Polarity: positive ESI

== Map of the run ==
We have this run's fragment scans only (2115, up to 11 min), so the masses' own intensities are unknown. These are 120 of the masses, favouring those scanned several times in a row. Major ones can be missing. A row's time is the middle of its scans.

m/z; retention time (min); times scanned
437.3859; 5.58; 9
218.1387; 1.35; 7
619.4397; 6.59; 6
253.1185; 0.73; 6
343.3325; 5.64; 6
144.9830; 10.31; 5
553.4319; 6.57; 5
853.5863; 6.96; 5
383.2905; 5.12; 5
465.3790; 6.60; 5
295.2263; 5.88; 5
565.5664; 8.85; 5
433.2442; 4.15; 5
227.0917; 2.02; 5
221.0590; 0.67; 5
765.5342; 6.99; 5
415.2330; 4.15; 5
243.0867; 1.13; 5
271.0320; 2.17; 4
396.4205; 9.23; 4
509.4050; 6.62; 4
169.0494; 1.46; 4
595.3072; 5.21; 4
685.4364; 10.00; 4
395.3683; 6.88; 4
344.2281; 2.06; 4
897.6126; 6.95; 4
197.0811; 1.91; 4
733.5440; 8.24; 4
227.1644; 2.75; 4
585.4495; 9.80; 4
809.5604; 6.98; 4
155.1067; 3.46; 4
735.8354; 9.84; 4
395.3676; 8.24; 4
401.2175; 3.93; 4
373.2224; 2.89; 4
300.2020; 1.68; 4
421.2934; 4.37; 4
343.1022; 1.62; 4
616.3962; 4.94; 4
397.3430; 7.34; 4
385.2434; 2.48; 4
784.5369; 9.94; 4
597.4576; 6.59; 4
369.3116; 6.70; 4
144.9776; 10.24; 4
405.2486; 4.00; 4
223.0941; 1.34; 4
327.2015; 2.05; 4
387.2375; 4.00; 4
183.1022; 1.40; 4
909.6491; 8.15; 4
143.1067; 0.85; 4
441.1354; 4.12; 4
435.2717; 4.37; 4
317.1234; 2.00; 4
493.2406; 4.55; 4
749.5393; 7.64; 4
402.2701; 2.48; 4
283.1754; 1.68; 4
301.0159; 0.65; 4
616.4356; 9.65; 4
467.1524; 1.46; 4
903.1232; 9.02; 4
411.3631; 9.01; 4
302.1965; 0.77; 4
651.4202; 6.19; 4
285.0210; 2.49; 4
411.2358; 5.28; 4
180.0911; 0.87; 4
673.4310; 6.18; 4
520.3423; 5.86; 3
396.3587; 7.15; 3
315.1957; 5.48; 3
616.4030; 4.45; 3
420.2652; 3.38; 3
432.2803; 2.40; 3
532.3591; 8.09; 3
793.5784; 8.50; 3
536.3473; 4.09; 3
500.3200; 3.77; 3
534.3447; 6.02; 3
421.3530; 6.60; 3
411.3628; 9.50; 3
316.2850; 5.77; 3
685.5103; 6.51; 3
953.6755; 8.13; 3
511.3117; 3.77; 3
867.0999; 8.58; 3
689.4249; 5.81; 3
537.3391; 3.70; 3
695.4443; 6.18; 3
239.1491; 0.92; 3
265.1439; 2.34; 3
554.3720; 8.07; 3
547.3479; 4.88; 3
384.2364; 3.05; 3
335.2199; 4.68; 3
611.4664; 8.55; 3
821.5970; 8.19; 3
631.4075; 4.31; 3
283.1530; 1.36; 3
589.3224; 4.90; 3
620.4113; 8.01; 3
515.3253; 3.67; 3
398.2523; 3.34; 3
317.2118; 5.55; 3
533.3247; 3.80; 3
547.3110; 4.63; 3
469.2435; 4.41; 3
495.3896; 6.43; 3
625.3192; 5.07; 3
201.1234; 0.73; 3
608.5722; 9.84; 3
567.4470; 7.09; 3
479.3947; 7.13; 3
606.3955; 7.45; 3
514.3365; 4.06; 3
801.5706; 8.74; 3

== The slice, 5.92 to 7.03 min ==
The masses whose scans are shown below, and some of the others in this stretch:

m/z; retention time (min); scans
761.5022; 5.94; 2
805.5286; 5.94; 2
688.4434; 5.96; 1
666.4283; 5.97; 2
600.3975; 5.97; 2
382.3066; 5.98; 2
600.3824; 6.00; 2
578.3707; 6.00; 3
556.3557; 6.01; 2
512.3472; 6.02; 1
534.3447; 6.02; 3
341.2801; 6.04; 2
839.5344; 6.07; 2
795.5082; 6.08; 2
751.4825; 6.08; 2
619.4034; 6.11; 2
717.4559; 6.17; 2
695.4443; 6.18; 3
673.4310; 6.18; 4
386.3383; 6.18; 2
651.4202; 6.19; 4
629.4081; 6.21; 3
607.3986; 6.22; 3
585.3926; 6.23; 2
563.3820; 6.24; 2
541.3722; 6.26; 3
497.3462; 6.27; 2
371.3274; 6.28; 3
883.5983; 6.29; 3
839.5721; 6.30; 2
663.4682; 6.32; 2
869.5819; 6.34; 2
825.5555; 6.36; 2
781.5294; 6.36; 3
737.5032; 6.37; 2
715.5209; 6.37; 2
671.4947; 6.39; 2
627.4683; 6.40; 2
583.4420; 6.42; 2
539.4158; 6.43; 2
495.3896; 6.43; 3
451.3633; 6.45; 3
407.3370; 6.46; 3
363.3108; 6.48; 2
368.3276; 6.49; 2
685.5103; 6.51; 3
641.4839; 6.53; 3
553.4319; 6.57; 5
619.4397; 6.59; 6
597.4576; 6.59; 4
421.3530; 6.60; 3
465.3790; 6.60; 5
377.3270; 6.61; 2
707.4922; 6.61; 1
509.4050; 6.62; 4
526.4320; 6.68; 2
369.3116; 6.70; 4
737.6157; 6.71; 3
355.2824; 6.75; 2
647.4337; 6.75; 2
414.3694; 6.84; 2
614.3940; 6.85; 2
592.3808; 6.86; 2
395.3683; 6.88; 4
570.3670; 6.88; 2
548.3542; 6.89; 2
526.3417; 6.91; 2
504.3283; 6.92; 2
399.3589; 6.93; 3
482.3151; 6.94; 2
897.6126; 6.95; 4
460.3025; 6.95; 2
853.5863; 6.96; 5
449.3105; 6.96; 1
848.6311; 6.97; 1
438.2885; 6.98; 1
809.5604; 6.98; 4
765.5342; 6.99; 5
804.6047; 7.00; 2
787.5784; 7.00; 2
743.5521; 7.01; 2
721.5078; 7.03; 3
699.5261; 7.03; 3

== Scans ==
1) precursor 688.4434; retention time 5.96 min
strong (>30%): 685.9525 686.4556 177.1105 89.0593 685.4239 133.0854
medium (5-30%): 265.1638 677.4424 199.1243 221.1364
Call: By mass alone: 89.0593 C4H9O2+. Possible markers: 89.0593 (polyethylene glycol unit).

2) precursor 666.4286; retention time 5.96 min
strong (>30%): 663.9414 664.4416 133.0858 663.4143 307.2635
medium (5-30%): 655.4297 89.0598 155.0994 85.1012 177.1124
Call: By mass alone: 89.0598 C4H9O2+, 85.1012 C6H13+. Possible markers: 89.0598 (polyethylene glycol unit).

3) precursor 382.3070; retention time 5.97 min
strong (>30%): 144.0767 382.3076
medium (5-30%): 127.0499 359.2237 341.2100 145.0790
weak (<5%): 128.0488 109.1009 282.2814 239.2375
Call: Ion formula probably C21H40N3O3+. This scan alone may not settle the call. (p = 0.81).
Fragment ions: m/z 127.0499 C5H7N2O2+ | m/z 144.0767 C5H10N3O2+ | m/z 382.3076 C21H40N3O3+ precursor

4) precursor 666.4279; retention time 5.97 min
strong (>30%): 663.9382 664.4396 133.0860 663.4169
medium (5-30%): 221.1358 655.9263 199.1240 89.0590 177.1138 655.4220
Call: Unknown.

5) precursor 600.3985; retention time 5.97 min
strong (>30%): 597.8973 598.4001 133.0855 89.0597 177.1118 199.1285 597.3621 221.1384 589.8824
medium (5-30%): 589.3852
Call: By mass alone: 89.0597 C4H9O2+. Possible markers: 89.0597 (polyethylene glycol unit).

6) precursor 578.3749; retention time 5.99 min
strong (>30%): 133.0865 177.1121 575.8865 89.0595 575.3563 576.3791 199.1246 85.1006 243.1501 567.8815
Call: By mass alone: 89.0595 C4H9O2+. Possible markers: 89.0595 (polyethylene glycol unit).

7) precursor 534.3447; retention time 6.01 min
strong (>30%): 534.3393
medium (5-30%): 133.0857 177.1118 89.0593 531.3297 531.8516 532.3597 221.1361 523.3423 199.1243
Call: By mass alone: 89.0593 C4H9O2+. Possible markers: 89.0593 (polyethylene glycol unit).

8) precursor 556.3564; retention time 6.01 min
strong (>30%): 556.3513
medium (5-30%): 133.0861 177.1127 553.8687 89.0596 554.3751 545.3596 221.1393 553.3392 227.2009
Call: By mass alone: 89.0596 C4H9O2+. Possible markers: 89.0596 (polyethylene glycol unit).

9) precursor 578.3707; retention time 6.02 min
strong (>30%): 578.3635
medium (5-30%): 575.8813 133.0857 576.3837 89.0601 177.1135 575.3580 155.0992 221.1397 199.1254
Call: By mass alone: 89.0601 C4H9O2+. Possible markers: 89.0601 (polyethylene glycol unit).

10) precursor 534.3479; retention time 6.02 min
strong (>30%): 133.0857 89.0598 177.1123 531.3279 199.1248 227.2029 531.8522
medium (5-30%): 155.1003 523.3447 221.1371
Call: By mass alone: 89.0598 C4H9O2+. Possible markers: 89.0598 (polyethylene glycol unit).

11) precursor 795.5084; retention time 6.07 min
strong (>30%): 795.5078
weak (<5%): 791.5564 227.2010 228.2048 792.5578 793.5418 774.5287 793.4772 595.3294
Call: Composition C38H76NaO15+; not identified further. This ion alone may not settle the call.

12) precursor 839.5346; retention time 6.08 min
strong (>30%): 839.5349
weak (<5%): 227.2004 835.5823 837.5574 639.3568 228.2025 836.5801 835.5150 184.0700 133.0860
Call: Ion formula probably C40H80NaO16+. This ion alone may not settle the call.

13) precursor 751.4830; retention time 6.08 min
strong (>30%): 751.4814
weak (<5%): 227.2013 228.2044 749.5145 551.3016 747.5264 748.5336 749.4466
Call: Tentatively CCCCCCCCCCCC(=O)OCCOCCOCCOCCOCCOCCOCCOCCOCCOCCOCCOCCO or a related isomer (C36H72O14, [M+Na]+).

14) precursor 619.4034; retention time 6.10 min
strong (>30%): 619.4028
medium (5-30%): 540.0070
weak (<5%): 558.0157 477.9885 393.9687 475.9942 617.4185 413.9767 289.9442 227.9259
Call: Ion formula probably C30H60NaO11+. This scan alone may not settle the call.

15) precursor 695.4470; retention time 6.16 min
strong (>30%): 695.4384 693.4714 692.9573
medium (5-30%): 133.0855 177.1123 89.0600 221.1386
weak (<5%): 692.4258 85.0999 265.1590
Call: By mass alone: 89.0600 C4H9O2+. Possible markers: 89.0600 (polyethylene glycol unit).

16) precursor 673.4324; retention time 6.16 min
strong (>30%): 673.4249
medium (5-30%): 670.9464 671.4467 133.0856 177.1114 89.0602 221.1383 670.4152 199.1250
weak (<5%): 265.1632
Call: Unknown.

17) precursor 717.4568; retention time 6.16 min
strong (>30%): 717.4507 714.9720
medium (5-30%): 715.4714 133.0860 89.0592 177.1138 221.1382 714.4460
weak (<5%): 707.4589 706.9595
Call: By mass alone: 89.0592 C4H9O2+. Possible markers: 89.0592 (polyethylene glycol unit).

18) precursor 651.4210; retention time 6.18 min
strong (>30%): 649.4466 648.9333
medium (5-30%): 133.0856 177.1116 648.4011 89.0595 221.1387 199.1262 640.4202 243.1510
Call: By mass alone: 89.0595 C4H9O2+. Possible markers: 89.0595 (polyethylene glycol unit).

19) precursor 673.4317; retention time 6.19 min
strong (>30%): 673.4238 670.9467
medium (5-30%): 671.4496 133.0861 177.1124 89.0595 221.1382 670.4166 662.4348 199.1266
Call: By mass alone: 89.0595 C4H9O2+. Possible markers: 89.0595 (polyethylene glycol unit).

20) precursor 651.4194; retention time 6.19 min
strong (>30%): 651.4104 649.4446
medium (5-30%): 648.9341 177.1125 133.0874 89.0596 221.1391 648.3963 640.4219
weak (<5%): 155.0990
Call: By mass alone: 89.0596 C4H9O2+. Possible markers: 89.0596 (polyethylene glycol unit).

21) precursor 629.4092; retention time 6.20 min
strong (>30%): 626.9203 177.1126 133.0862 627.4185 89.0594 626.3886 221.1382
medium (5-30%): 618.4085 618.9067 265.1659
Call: By mass alone: 89.0594 C4H9O2+. Possible markers: 89.0594 (polyethylene glycol unit).

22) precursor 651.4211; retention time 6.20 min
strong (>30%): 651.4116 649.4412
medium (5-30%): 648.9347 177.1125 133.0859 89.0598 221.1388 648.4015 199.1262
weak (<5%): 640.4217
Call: By mass alone: 89.0598 C4H9O2+. Possible markers: 89.0598 (polyethylene glycol unit).

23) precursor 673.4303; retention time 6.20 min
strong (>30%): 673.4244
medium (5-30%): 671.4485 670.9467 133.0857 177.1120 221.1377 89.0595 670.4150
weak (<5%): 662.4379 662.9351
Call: By mass alone: 89.0595 C4H9O2+. Possible markers: 89.0595 (polyethylene glycol unit).

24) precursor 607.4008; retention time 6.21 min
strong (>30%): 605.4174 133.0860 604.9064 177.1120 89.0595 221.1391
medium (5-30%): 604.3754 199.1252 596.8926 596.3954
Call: By mass alone: 89.0595 C4H9O2+. Possible markers: 89.0595 (polyethylene glycol unit).

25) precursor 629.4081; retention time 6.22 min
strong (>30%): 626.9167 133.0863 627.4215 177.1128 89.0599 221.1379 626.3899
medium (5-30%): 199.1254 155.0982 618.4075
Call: By mass alone: 89.0599 C4H9O2+. Possible markers: 89.0599 (polyethylene glycol unit).

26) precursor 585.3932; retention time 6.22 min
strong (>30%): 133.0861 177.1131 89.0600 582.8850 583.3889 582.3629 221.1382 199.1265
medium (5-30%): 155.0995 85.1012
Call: By mass alone: 89.0600 C4H9O2+, 85.1012 C6H13+. Possible markers: 89.0600 (polyethylene glycol unit).

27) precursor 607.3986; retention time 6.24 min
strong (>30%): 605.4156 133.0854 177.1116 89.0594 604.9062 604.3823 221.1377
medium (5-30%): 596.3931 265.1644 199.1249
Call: By mass alone: 89.0594 C4H9O2+. Possible markers: 89.0594 (polyethylene glycol unit).

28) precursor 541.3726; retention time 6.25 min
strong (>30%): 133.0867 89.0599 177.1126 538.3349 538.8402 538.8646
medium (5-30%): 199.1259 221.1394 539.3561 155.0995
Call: By mass alone: 89.0599 C4H9O2+. Possible markers: 89.0599 (polyethylene glycol unit).

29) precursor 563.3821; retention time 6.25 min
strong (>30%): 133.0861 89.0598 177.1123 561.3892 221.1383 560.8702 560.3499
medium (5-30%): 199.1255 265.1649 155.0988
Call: Ion formula probably C28H56N2O7P+. This ion alone may not settle the call. (p = 0.51)

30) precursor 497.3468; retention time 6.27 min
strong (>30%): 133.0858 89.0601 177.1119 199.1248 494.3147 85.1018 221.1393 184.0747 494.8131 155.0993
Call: By mass alone: 89.0601 C4H9O2+. Possible markers: 89.0601 (polyethylene glycol unit).

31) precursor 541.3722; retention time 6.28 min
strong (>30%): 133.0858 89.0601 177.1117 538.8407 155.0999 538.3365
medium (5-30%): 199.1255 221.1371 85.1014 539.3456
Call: By mass alone: 89.0601 C4H9O2+, 85.1014 C6H13+. Possible markers: 89.0601 (polyethylene glycol unit).

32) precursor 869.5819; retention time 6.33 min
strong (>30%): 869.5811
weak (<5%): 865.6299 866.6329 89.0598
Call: Ion formula probably C42H86NaO16+. This ion alone may not settle the call.

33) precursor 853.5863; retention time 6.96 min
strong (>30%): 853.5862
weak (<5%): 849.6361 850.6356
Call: Ion formula probably C42H86NaO15+. This ion alone may not settle the call.

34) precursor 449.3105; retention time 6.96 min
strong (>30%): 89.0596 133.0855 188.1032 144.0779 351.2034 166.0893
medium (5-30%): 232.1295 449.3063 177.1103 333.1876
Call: By mass alone: 89.0596 C4H9O2+. Possible markers: 89.0596 (polyethylene glycol unit).

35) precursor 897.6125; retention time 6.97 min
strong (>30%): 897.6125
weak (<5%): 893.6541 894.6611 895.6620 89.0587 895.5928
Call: Ion formula probably C44H90NaO16+. This ion alone may not settle the call.

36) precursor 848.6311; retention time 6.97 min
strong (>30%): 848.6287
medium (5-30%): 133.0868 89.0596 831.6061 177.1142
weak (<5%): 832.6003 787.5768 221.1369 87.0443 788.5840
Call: Ion formula probably C42H90NO15+. (p = 0.81). Class: Organooxygen compounds.
Fragment ions: m/z 87.0443 C4H7O2+ | m/z 89.0596 C4H9O2+ | m/z 787.5768 C40H83O14+ (loss of C2H7NO) | m/z 831.6061 C42H87O15+ (loss of NH3) | m/z 832.6003 C41H86NO15+ (loss of CH4) | m/z 848.6287 C42H90NO15+ precursor

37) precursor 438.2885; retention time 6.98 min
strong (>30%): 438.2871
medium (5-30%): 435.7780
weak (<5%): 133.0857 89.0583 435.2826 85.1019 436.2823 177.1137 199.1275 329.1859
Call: Unknown.

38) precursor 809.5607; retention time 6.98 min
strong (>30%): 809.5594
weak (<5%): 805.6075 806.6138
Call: Ion formula probably C40H82NaO14+. This ion alone may not settle the call.

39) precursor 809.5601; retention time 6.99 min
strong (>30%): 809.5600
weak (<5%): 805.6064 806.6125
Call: Ion formula probably C40H82NaO14+. This ion alone may not settle the call.

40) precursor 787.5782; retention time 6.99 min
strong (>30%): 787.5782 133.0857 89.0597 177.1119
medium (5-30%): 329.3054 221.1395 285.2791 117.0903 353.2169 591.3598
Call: C40H83O14+; most likely C40H82O14 as [M+H]+. No structure assigned. (p = 0.80).
Fragment ions: m/z 89.0597 C4H9O2+ | m/z 117.0903 C6H13O2+ | m/z 285.2791 C18H37O2+ | m/z 329.3054 C20H41O3+ | m/z 353.2169 C16H33O8+ | m/z 591.3598 C26H55O14+ (loss of C14H28) | m/z 787.5782 C40H83O14+ precursor
Chance of each structure for C40H82O14 [M+H]+: CCCCCCCCCCCCCCOCCOCCOCCOCCOCCOCCOCCOCCOCCOCCOCCOCCOCCO, p=0.35 | none of these, p=0.65

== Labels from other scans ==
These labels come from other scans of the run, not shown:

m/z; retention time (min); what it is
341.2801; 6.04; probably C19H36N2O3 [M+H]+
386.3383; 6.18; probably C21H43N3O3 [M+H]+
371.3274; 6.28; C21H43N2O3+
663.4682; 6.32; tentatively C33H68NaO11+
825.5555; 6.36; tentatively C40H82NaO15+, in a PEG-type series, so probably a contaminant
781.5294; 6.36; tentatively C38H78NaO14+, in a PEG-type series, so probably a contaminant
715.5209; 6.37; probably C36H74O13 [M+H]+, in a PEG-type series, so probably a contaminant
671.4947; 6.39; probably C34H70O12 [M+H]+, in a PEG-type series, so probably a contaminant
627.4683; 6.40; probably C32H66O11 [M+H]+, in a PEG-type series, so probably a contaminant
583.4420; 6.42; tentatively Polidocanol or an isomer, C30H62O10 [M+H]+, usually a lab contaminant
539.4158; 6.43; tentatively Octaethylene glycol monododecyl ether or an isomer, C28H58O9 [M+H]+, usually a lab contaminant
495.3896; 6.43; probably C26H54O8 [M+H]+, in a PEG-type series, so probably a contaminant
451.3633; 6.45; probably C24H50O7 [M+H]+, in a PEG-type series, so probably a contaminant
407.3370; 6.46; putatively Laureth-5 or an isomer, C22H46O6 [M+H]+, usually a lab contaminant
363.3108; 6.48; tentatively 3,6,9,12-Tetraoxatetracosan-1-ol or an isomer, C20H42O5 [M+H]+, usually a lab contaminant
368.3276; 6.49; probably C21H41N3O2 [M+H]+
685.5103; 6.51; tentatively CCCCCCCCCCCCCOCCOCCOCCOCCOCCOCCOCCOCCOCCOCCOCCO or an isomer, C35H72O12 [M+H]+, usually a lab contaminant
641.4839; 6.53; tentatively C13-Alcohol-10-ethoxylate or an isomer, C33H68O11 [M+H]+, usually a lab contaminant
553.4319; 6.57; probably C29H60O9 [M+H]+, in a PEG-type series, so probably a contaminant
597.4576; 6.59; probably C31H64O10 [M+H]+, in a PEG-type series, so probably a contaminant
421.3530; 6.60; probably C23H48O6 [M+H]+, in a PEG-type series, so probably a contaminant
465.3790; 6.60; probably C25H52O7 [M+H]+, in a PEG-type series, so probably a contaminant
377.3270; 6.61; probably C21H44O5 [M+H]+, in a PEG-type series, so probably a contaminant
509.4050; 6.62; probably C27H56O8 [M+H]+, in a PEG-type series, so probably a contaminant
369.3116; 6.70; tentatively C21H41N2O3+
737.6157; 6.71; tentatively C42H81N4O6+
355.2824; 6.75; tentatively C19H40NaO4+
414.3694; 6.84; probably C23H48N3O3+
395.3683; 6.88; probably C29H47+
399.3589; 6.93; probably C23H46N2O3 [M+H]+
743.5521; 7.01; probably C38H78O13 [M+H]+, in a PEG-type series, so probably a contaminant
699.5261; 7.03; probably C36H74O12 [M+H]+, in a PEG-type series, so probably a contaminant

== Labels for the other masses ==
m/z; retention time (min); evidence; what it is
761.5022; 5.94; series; likely an ethoxylated polymer, one of a series 44.026 Da apart in neutral mass
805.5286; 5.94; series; likely an ethoxylated polymer, one of a series 44.026 Da apart in neutral mass
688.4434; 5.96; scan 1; unlabelled
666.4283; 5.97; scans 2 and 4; unlabelled
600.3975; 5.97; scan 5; unlabelled
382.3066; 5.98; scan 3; tentatively C21H40N3O3+
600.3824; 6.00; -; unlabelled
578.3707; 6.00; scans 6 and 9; unlabelled
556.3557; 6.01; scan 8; unlabelled
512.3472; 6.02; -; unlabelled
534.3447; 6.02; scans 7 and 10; unlabelled
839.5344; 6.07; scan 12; tentatively C40H80NaO16+
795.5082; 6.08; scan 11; probably C38H76NaO15+
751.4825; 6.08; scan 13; tentatively CCCCCCCCCCCC(=O)OCCOCCOCCOCCOCCOCCOCCOCCOCCOCCOCCOCCO or an isomer, C36H72O14 [M+Na]+, usually a lab contaminant
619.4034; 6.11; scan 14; tentatively C30H60NaO11+
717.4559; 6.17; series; likely an ethoxylated polymer, one of a series 44.026 Da apart in neutral mass
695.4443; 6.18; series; likely an ethoxylated polymer, one of a series 44.026 Da apart in neutral mass
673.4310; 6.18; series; likely an ethoxylated polymer, one of a series 44.026 Da apart in neutral mass
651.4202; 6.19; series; likely an ethoxylated polymer, one of a series 44.026 Da apart in neutral mass
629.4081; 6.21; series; likely an ethoxylated polymer, one of a series 44.026 Da apart in neutral mass
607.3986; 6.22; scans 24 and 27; unlabelled
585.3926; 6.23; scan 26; unlabelled
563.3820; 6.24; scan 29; tentatively C28H56N2O7P+
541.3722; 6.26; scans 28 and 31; unlabelled
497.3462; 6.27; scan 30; unlabelled
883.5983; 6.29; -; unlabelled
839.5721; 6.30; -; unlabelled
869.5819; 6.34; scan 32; tentatively C42H86NaO16+, in a PEG-type series, so probably a contaminant
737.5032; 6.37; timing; probably [M+Na]+ of the molecule that gives 715.5209 (C36H74O13), in a PEG-type series, so probably a contaminant
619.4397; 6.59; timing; probably [M+Na]+ of the molecule that gives 597.4576 (C31H64O10), in a PEG-type series, so probably a contaminant
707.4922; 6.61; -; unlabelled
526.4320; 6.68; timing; probably [M+NH4]+ of the molecule that gives 509.4050 (C27H56O8), in a PEG-type series, so probably a contaminant
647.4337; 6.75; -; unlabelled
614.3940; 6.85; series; likely an ethoxylated polymer, one of a series 44.026 Da apart in neutral mass
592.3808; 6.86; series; likely an ethoxylated polymer, one of a series 44.026 Da apart in neutral mass
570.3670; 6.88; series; likely an ethoxylated polymer, one of a series 44.026 Da apart in neutral mass
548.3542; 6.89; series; likely an ethoxylated polymer, one of a series 44.026 Da apart in neutral mass
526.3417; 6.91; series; likely an ethoxylated polymer, one of a series 44.026 Da apart in neutral mass
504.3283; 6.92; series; likely an ethoxylated polymer, one of a series 44.026 Da apart in neutral mass
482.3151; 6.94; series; likely an ethoxylated polymer, one of a series 44.026 Da apart in neutral mass
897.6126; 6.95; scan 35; tentatively C44H90NaO16+
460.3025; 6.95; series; likely an ethoxylated polymer, one of a series 44.026 Da apart in neutral mass
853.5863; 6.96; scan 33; tentatively C42H86NaO15+
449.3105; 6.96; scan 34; unlabelled
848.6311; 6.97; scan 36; tentatively C42H90NO15+
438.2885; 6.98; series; likely an ethoxylated polymer, one of a series 44.026 Da apart in neutral mass
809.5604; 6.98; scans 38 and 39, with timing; probably [M+Na]+ of the molecule that gives 787.5784 (C40H82O14), in a PEG-type series, so probably a contaminant
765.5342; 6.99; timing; probably [M+Na]+ of the molecule that gives 743.5521 (C38H78O13), in a PEG-type series, so probably a contaminant
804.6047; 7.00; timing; probably [M+NH4]+ of the molecule that gives 787.5784 (C40H82O14), in a PEG-type series, so probably a contaminant
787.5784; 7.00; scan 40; probably C40H82O14 [M+H]+, in a PEG-type series, so probably a contaminant
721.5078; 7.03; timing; probably [M+Na]+ of the molecule that gives 699.5261 (C36H74O12), in a PEG-type series, so probably a contaminant

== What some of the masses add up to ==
- At 6.37 min, 2 masses probably come from one molecule, C36H74O13, in a PEG-type series, so probably a contaminant: 715.5209 [M+H]+ and 737.5032 [M+Na]+.
- At 6.59 min, 2 masses probably come from one molecule, C31H64O10, in a PEG-type series, so probably a contaminant: 597.4576 [M+H]+ and 619.4397 [M+Na]+.
- At 6.62 min, 2 masses probably come from one molecule, C27H56O8, in a PEG-type series, so probably a contaminant: 509.4050 [M+H]+ and 526.4320 [M+NH4]+.
- At 7.00 min, 3 masses probably come from one molecule, C40H82O14, in a PEG-type series, so probably a contaminant: 787.5784 [M+H]+, 809.5604 [M+Na]+ and 804.6047 [M+NH4]+.
- At 7.01 min, 2 masses probably come from one molecule, C38H78O13, in a PEG-type series, so probably a contaminant: 743.5521 [M+H]+ and 765.5342 [M+Na]+.
- At 7.03 min, 2 masses probably come from one molecule, C36H74O12, in a PEG-type series, so probably a contaminant: 699.5261 [M+H]+ and 721.5078 [M+Na]+.